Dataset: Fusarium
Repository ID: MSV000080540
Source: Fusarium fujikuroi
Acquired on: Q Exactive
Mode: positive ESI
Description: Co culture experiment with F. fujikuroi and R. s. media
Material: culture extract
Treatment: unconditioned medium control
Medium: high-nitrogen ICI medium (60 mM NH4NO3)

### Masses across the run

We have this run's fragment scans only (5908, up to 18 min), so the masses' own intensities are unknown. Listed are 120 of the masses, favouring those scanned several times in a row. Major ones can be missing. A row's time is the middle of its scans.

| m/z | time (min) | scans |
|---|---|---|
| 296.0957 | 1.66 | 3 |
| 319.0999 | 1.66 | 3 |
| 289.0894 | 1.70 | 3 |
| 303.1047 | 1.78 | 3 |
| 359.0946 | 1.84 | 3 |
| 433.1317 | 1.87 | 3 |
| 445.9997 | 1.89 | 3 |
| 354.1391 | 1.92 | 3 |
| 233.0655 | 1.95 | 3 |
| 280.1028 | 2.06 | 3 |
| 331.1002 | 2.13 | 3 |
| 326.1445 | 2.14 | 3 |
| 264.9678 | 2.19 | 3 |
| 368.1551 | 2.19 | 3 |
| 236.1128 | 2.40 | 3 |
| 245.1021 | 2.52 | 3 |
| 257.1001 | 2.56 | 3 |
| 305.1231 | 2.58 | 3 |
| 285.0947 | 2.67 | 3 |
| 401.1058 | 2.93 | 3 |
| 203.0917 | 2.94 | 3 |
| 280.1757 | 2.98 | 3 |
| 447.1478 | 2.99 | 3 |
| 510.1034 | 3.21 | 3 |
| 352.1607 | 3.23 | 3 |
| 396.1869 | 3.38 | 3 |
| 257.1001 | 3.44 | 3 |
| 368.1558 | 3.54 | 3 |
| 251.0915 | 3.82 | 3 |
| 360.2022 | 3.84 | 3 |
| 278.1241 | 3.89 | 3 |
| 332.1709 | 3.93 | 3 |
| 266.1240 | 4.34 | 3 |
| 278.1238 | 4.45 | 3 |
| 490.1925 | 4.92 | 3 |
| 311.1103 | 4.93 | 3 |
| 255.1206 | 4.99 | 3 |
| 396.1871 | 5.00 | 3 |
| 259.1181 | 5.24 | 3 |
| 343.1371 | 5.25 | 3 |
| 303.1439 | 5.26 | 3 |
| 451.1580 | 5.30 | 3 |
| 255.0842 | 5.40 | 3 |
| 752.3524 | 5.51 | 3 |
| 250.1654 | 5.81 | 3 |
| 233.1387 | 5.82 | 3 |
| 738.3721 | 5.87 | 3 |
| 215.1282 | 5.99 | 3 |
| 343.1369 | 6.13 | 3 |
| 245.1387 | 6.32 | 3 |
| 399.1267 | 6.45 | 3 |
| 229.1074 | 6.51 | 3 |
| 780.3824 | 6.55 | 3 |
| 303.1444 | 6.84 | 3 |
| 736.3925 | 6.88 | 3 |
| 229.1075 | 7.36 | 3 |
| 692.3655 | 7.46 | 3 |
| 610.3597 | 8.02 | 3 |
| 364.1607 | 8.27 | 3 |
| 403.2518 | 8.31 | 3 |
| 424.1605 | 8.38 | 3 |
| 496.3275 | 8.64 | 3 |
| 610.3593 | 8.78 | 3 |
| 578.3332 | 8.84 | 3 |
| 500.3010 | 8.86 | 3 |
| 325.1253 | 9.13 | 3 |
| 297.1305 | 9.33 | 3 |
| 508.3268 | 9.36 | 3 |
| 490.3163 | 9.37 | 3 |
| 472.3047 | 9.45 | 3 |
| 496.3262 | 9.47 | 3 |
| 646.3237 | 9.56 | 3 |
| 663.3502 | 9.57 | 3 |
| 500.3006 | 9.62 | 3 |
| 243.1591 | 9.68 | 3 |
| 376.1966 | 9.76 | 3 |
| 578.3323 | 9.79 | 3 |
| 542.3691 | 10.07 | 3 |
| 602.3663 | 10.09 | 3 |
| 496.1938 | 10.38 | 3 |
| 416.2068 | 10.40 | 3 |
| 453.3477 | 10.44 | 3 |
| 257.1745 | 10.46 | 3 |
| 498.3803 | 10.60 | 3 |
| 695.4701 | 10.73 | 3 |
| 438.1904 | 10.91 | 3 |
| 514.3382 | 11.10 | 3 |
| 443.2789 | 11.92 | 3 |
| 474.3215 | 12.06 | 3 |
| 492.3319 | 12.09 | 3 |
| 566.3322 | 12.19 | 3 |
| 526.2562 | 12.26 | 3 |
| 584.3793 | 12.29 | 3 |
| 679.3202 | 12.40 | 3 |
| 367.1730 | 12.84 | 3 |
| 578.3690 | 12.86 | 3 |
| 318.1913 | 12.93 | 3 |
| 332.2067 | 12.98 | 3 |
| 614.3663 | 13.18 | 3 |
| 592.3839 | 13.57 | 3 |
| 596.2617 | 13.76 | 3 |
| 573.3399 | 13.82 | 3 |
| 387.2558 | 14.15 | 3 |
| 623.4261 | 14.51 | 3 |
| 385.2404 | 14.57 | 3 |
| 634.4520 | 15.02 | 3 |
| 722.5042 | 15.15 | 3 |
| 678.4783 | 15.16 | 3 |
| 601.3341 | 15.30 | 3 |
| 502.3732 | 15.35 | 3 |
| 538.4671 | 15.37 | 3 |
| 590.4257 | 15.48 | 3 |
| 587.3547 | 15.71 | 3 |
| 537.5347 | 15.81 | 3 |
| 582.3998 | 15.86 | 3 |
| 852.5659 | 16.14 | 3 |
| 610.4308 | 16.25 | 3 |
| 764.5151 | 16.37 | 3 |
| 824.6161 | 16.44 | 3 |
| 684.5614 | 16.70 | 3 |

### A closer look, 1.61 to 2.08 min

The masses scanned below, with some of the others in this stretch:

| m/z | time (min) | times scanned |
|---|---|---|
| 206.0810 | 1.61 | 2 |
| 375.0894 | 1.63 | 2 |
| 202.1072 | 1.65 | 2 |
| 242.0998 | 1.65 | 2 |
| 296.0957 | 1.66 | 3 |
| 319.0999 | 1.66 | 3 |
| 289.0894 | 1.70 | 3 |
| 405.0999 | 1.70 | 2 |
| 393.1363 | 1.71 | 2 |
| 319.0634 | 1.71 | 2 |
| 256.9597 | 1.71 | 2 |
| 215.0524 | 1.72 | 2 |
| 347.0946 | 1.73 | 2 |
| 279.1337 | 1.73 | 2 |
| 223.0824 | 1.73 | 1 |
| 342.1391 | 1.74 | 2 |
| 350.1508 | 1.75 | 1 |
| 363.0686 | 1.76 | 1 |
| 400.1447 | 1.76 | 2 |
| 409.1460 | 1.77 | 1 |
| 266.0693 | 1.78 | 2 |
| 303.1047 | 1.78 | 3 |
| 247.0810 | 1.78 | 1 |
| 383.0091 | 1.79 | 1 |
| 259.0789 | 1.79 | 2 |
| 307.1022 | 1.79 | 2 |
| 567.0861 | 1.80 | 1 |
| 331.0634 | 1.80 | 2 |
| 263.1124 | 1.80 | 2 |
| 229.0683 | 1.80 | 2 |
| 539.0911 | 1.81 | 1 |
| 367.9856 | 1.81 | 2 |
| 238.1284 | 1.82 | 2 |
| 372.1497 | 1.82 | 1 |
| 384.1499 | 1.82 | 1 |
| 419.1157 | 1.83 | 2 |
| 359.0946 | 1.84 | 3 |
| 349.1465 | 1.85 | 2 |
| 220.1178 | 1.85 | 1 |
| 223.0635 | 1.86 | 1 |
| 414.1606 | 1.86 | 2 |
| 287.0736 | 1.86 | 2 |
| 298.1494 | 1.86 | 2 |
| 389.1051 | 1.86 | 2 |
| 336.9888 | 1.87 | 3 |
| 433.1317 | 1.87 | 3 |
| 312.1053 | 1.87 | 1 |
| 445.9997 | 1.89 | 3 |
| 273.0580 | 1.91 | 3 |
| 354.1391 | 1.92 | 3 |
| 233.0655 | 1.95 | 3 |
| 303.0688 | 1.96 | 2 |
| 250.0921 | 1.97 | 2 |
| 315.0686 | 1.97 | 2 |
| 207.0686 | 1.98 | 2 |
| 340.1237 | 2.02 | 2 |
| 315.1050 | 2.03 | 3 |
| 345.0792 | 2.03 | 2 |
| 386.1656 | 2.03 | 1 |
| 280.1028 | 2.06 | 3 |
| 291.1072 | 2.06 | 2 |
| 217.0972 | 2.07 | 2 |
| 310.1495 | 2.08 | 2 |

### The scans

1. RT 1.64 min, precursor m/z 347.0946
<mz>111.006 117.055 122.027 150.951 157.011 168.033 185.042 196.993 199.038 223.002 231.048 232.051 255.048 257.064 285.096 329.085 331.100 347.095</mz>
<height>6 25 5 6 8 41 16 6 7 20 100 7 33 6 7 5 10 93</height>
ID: Ion C12H20NaO10+, likely [M+Na]+ of C12H20O10; structure open. (p = 0.89).
Assigned peaks: 111.006: C3H4NaO3+; 117.055: C5H9O3+; 157.011: C4H6NaO5+; 185.042: C6H10NaO5+; 231.048: C7H12NaO7+; 255.048: C9H12NaO7+; 257.064: C9H14NaO7+; 285.096: C11H18NaO7+; 329.085: C12H18NaO9+; 347.095: C12H20NaO10+ precursor

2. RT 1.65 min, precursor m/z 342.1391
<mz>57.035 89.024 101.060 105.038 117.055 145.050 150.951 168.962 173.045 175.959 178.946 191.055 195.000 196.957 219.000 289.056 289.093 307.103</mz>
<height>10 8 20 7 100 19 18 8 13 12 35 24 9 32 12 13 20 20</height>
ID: Appears at about the same time as scan 1, and the two masses fit one molecule, C12H20O10, as [M+Na]+ there and [M+NH4]+ here. That would make the ion C12H24NO10+.
Assigned peaks: 57.035: C3H5O+; 89.024: C3H5O3+; 101.060: C5H9O2+; 117.055: C5H9O3+; 145.050: C6H9O4+; 173.045: C7H9O5+; 175.959: C4O8+•; 191.055: C7H11O6+; 289.093: C12H17O8+; 307.103: C12H19O9+

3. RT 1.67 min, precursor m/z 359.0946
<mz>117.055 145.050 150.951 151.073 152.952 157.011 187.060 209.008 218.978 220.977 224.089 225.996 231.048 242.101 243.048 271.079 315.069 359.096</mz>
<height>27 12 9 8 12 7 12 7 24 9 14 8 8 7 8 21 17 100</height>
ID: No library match. No formula scored well. Small ions: 117.055 C5H9O3+.

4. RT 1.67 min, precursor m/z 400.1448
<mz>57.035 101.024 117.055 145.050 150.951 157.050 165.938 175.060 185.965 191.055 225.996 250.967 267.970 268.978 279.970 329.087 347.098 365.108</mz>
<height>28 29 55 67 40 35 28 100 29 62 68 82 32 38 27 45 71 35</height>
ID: Ion formula C14H26NO12+; adduct and structure open. (p = 0.98).
Assigned peaks: 57.035: C3H5O+; 101.024: C4H5O3+; 117.055: C5H9O3+; 145.050: C6H9O4+; 157.050: C7H9O4+; 175.060: C7H11O5+; 191.055: C7H11O6+; 329.087: C14H17O9+; 347.098: C14H19O10+; 365.108: C14H21O11+

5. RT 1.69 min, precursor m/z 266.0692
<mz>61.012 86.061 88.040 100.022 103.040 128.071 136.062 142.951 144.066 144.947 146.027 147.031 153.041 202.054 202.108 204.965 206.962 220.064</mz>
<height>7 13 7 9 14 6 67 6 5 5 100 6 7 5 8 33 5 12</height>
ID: Ion C9H16NO6S+, likely [M+H]+ of C9H15NO6S; structure open. (p = 0.99). Likely class: Carboxylic acids and derivatives.
Assigned peaks: 61.012: C2H5S+; 86.061: C4H8NO+; 88.040: C3H6NO2+; 100.022: C4H6NS+; 103.040: C4H7O3+; 128.071: C6H10NO2+; 144.066: C6H10NO3+; 146.027: C5H8NO2S+; 153.041: C4H9O6+; 202.054: C8H12NO3S+; 202.108: C9H16NO4+; 220.064: C8H14NO4S+

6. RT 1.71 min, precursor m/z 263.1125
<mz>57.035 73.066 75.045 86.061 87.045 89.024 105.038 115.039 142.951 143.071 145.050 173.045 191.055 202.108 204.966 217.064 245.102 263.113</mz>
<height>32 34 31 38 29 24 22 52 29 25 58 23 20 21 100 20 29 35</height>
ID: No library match. No formula scored well. Mass differences fit H2O to 245.102. Small ions: 115.039 C5H7O3+, 89.024 C3H5O3+, 87.045 C4H7O2+, 86.061 C4H8NO+, 75.045 C3H7O2+, 73.066 C4H9O+, 57.035 C3H5O+.

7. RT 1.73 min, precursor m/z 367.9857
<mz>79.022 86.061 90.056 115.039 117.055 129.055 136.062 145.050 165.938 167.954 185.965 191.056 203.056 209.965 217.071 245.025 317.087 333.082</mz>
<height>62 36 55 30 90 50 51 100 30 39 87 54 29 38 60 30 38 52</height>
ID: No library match. Tentative formulas, best first: C9H12N3O7P2S+, score 0.08. Small ions: 117.055 C5H9O3+, 115.039 C5H7O3+, 90.056 C3H8NO2+, 86.061 C4H8NO+.

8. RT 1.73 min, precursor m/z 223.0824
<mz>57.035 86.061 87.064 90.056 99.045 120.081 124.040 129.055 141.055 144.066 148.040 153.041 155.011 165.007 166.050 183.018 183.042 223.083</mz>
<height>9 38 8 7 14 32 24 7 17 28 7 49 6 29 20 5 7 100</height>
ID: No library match. Tentative formulas, best first: C9H11N4O3+, score 0.69. If right, neutral C9H10N4O3, [M+H]+. Assuming C9H11N4O3+: fragment formulas: 166.050 C8H8NO3+, 153.041 C5H5N4O2+, 148.040 C8H6NO2+, 141.055 C7H9O3+, 129.055 C6H9O3+, 124.040 C6H6NO2+, 120.081 C8H10N+, 99.045 C5H7O2+, 90.056 C3H8NO2+, 86.061 C4H8NO+, 57.035 C3H5O+.

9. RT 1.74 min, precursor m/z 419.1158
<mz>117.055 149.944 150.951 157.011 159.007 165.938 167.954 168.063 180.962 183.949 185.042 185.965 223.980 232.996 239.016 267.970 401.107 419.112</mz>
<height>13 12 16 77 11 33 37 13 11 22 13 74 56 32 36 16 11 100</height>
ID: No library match. No formula scored well. Mass differences fit H2O to 401.107. Small ions: 117.055 C5H9O3+.

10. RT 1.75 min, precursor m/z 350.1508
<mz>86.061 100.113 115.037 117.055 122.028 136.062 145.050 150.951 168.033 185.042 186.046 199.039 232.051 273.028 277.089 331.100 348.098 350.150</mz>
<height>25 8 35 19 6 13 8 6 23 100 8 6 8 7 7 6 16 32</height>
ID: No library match. No formula scored well. Small ions: 117.055 C5H9O3+, 100.113 C6H14N+, 86.061 C4H8NO+.

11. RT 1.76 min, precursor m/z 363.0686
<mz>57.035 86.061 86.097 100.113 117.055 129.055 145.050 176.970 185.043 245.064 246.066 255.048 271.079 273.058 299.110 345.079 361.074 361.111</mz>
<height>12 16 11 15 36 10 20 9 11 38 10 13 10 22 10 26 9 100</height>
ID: Appears at about the same time as scan 1, and together they fit one molecule, C12H20O10, as [M+Na]+ there and [M+K]+ here. Going by this scan only: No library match. No formula scored well. Small ions: 129.055 C6H9O3+, 117.055 C5H9O3+, 100.113 C6H14N+, 86.097 C5H12N+, 86.061 C4H8NO+, 57.035 C3H5O+.

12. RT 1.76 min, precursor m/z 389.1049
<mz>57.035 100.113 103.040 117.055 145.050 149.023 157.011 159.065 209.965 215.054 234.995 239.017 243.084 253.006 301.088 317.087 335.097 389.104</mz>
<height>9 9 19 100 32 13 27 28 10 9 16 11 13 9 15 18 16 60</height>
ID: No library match. No formula scored well. Small ions: 117.055 C5H9O3+, 103.040 C4H7O3+, 100.113 C6H14N+.

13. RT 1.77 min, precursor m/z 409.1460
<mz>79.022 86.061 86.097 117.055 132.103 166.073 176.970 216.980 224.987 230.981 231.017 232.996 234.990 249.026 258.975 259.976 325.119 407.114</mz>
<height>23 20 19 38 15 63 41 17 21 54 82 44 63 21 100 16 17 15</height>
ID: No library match. No formula scored well. Small ions: 132.103 C6H14NO2+, 117.055 C5H9O3+, 86.097 C5H12N+, 86.061 C4H8NO+.

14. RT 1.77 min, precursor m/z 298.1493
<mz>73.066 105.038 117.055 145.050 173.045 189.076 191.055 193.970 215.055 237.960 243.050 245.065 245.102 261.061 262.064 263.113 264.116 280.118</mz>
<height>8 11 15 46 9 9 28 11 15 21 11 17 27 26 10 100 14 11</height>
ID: Ion C11H24NO8+, likely [M+NH4]+ of C11H20O8; structure open. (p = 1.00).
Assigned peaks: 73.066: C4H9O+; 117.055: C5H9O3+; 145.050: C6H9O4+; 189.076: C8H13O5+; 245.102: C11H17O6+; 263.113: C11H19O7+

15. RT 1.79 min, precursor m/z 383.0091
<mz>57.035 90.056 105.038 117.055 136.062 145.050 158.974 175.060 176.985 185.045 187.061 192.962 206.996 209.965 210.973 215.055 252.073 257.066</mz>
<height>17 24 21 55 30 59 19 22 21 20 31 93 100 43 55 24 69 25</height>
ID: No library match. No formula scored well. Small ions: 117.055 C5H9O3+, 90.056 C3H8NO2+.

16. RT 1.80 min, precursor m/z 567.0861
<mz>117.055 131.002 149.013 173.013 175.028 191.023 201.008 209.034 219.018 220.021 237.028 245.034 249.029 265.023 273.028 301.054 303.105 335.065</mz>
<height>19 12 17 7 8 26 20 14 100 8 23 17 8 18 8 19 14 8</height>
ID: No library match. No formula scored well. Small ions: 117.055 C5H9O3+.

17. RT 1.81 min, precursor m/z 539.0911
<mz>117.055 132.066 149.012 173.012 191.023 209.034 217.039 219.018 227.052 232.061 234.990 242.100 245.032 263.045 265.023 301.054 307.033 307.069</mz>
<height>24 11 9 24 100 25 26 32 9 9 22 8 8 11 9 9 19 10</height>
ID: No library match. No formula scored well. Small ions: 132.066 C5H10NO3+, 117.055 C5H9O3+.

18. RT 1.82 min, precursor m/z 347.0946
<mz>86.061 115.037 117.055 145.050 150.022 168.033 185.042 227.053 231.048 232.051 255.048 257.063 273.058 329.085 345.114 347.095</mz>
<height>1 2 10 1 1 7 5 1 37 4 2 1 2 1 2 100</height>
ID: Ion C12H20NaO10+, likely [M+Na]+ of C12H20O10; structure open. (p = 0.91).
Assigned peaks: 115.037: C3H8NaO3+; 117.055: C5H9O3+; 185.042: C6H10NaO5+; 231.048: C7H12NaO7+; 255.048: C9H12NaO7+; 273.058: C9H14NaO8+; 347.095: C12H20NaO10+ precursor

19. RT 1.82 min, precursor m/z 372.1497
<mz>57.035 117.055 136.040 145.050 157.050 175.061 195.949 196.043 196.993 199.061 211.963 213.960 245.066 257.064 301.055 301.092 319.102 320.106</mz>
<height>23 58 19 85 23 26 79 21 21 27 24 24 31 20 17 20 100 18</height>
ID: Ion C13H26NO11+, likely [M+NH4]+ of C13H22O11; structure open. (p = 0.86).
Assigned peaks: 57.035: C3H5O+; 117.055: C5H9O3+; 145.050: C6H9O4+; 157.050: C7H9O4+; 175.061: C7H11O5+; 199.061: C9H11O5+; 245.066: C10H13O7+; 301.092: C13H17O8+; 319.102: C13H19O9+

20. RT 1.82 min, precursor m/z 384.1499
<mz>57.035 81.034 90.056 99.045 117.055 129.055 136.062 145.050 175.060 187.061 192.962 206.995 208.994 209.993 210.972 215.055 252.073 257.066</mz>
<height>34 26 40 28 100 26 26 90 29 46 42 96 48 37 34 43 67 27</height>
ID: Ion formula C14H26NO11+; adduct and structure open. (p = 0.92).
Assigned peaks: 57.035: C3H5O+; 81.034: C5H5O+; 99.045: C5H7O2+; 117.055: C5H9O3+; 129.055: C6H9O3+; 145.050: C6H9O4+; 175.060: C7H11O5+; 187.061: C8H11O5+; 208.994: C5H5O9+; 252.073: C8H14NO8+; 257.066: C11H13O7+

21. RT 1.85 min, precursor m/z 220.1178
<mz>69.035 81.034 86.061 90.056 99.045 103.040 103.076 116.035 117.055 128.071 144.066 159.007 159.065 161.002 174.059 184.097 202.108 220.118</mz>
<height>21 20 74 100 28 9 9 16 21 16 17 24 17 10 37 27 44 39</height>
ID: [M+H]+ of C9H17NO5: pantothenic acid, CC(C)(CO)C(O)C(=O)NCCC(=O)O, or an isomer much like it. (p = 0.93).
Candidates for C9H17NO5 [M+H]+, with the chance of each: pantothenic acid, CC(C)(CO)C(O)C(=O)NCCC(=O)O: 0.22; CC(C)(CO)C(O)C(=O)OCCC(N)=O: 0.03; other: 0.75
Assigned peaks: 69.035: C4H5O+; 81.034: C5H5O+; 86.061: C4H8NO+; 90.056: C3H8NO2+; 99.045: C5H7O2+; 103.040: C4H7O3+; 103.076: C5H11O2+; 116.035: C4H6NO3+; 117.055: C5H9O3+; 128.071: C6H10NO2+; 144.066: C6H10NO3+; 159.065: C7H11O4+; 184.097: C9H14NO3+; 202.108: C9H16NO4+; 220.118: C9H18NO5+ precursor

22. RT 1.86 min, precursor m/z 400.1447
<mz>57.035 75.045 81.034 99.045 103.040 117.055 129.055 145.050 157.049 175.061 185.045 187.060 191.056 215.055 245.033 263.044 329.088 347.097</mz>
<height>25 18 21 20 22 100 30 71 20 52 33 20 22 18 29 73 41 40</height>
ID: Ion C14H26NO12+, likely [M+NH4]+ of C14H22O12; structure open. (p = 0.96).
Assigned peaks: 57.035: C3H5O+; 75.045: C3H7O2+; 81.034: C5H5O+; 99.045: C5H7O2+; 103.040: C4H7O3+; 117.055: C5H9O3+; 129.055: C6H9O3+; 145.050: C6H9O4+; 157.049: C7H9O4+; 175.061: C7H11O5+; 185.045: C8H9O5+; 187.060: C8H11O5+; 191.056: C7H11O6+; 215.055: C9H11O6+; 329.088: C14H17O9+; 347.097: C14H19O10+

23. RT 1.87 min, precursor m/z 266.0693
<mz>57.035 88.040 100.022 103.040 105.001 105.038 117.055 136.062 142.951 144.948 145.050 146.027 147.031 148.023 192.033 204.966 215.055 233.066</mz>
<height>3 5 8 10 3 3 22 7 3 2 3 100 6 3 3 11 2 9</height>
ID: Ion C9H16NO6S+, likely [M+H]+ of C9H15NO6S; structure open. (p = 0.97). Likely class: Carboxylic acids and derivatives.
Assigned peaks: 88.040: C3H6NO2+; 100.022: C4H6NS+; 103.040: C4H7O3+; 117.055: C5H9O3+; 146.027: C5H8NO2S+

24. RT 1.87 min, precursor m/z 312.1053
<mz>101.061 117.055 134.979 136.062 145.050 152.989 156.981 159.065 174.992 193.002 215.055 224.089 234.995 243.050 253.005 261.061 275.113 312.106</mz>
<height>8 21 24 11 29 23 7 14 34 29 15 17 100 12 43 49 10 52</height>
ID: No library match. No formula scored well. Small ions: 117.055 C5H9O3+, 101.061 C5H9O2+.

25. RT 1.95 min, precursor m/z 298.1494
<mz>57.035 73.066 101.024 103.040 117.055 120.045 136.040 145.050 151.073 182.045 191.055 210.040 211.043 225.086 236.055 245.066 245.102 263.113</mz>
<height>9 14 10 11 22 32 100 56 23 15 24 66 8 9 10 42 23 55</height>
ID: Ion formula C11H24NO8+; adduct and structure open. (p = 0.98).
Assigned peaks: 57.035: C3H5O+; 73.066: C4H9O+; 101.024: C4H5O3+; 103.040: C4H7O3+; 117.055: C5H9O3+; 145.050: C6H9O4+; 182.045: C8H8NO4+; 245.102: C11H17O6+; 263.113: C11H19O7+

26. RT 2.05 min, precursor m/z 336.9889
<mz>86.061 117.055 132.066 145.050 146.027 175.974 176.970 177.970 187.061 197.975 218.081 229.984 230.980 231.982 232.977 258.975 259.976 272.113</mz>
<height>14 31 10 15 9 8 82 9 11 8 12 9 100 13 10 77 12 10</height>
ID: Reads as inorganic or metal-containing ion. A better scan would help confirm this. (p = 0.77)

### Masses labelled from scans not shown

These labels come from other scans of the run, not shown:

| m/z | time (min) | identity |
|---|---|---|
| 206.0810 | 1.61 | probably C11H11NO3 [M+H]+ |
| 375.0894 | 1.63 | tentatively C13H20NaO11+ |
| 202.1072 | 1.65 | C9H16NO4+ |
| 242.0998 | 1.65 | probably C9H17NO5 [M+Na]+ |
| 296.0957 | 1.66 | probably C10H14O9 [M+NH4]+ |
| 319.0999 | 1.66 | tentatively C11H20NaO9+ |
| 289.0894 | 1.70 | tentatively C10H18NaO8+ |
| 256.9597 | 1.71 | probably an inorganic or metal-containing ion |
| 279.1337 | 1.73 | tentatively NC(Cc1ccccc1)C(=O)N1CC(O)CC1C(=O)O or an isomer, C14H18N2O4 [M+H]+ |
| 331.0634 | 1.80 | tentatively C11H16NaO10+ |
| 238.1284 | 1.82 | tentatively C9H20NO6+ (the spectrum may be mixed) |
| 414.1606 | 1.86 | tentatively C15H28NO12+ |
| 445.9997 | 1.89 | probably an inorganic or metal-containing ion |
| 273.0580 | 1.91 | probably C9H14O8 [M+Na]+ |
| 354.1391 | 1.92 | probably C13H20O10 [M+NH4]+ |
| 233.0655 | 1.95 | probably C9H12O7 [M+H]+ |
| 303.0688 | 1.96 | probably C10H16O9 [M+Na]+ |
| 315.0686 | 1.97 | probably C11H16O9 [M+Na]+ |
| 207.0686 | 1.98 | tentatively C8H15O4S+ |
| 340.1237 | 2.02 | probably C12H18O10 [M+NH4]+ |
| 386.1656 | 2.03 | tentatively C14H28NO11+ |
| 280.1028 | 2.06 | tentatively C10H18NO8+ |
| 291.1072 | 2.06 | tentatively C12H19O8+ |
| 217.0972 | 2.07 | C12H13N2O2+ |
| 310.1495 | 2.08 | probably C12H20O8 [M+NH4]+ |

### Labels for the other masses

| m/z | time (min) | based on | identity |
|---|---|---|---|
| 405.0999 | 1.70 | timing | probably [M+Na]+ of the molecule that gives 400.1447 (C14H22O12) |
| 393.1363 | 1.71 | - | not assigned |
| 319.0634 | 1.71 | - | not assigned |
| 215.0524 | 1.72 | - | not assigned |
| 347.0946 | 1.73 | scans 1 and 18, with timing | probably [M+Na]+ of the molecule that gives 342.1391 (C12H20O10) |
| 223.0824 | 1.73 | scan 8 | not assigned |
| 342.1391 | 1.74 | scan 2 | probably C12H20O10 [M+NH4]+ |
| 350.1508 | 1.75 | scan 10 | not assigned |
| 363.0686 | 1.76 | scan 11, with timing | probably [M+K]+ of the molecule that gives 342.1391 (C12H20O10) |
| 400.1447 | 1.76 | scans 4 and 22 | probably C14H22O12 [M+NH4]+ |
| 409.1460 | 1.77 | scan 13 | not assigned |
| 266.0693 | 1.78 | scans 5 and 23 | probably C9H15NO6S [M+H]+ |
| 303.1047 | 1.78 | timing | probably [M+Na]+ of the molecule that gives 298.1494 (C11H20O8) |
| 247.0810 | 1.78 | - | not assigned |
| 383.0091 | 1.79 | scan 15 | not assigned |
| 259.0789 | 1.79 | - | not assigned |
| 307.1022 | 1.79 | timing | probably [M+H-H2O]+ of the molecule that gives 342.1391 (C12H20O10) |
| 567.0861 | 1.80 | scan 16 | not assigned |
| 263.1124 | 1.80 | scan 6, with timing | probably [M+H-H2O]+ of the molecule that gives 298.1494 (C11H20O8) |
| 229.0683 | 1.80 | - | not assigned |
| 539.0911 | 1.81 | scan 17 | not assigned |
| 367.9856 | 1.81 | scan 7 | not assigned |
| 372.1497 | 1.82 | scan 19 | probably C13H22O11 [M+NH4]+ |
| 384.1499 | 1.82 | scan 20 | C14H26NO11+ |
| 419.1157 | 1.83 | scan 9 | not assigned |
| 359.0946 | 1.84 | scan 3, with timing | probably [M+Na]+ of the molecule that gives 354.1391 (C13H20O10) |
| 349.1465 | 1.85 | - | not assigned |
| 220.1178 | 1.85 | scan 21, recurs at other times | pantothenic acid or an isomer, C9H17NO5 [M+H]+ (perhaps background, or a peak's tail) |
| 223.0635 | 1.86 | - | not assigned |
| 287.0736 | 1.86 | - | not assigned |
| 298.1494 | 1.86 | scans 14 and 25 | probably C11H20O8 [M+NH4]+ |
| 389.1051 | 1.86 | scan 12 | not assigned |
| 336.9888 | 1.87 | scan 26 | probably an inorganic or metal-containing ion |
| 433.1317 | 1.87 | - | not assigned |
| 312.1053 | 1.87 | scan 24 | not assigned |
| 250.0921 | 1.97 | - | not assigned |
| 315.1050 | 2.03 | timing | probably [M+Na]+ of the molecule that gives 310.1495 (C12H20O8) |
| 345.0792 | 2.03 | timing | probably [M+Na]+ of the molecule that gives 340.1237 (C12H18O10) |

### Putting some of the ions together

- At 1.74 min, 4 masses probably come from one molecule, C12H20O10: 342.1391 [M+NH4]+, 347.0946 [M+Na]+, 363.0686 [M+K]+ and 307.1022 [M+H-H2O]+.
- At 1.76 min, 2 masses probably come from one molecule, C14H22O12: 400.1447 [M+NH4]+ and 405.0999 [M+Na]+.
- At 1.86 min, 3 masses probably come from one molecule, C11H20O8: 298.1494 [M+NH4]+, 303.1047 [M+Na]+ and 263.1124 [M+H-H2O]+.
- At 1.92 min, 2 masses probably come from one molecule, C13H20O10: 354.1391 [M+NH4]+ and 359.0946 [M+Na]+.
- At 2.02 min, 2 masses probably come from one molecule, C12H18O10: 340.1237 [M+NH4]+ and 345.0792 [M+Na]+.
- At 2.08 min, 2 masses probably come from one molecule, C12H20O8: 310.1495 [M+NH4]+ and 315.1050 [M+Na]+.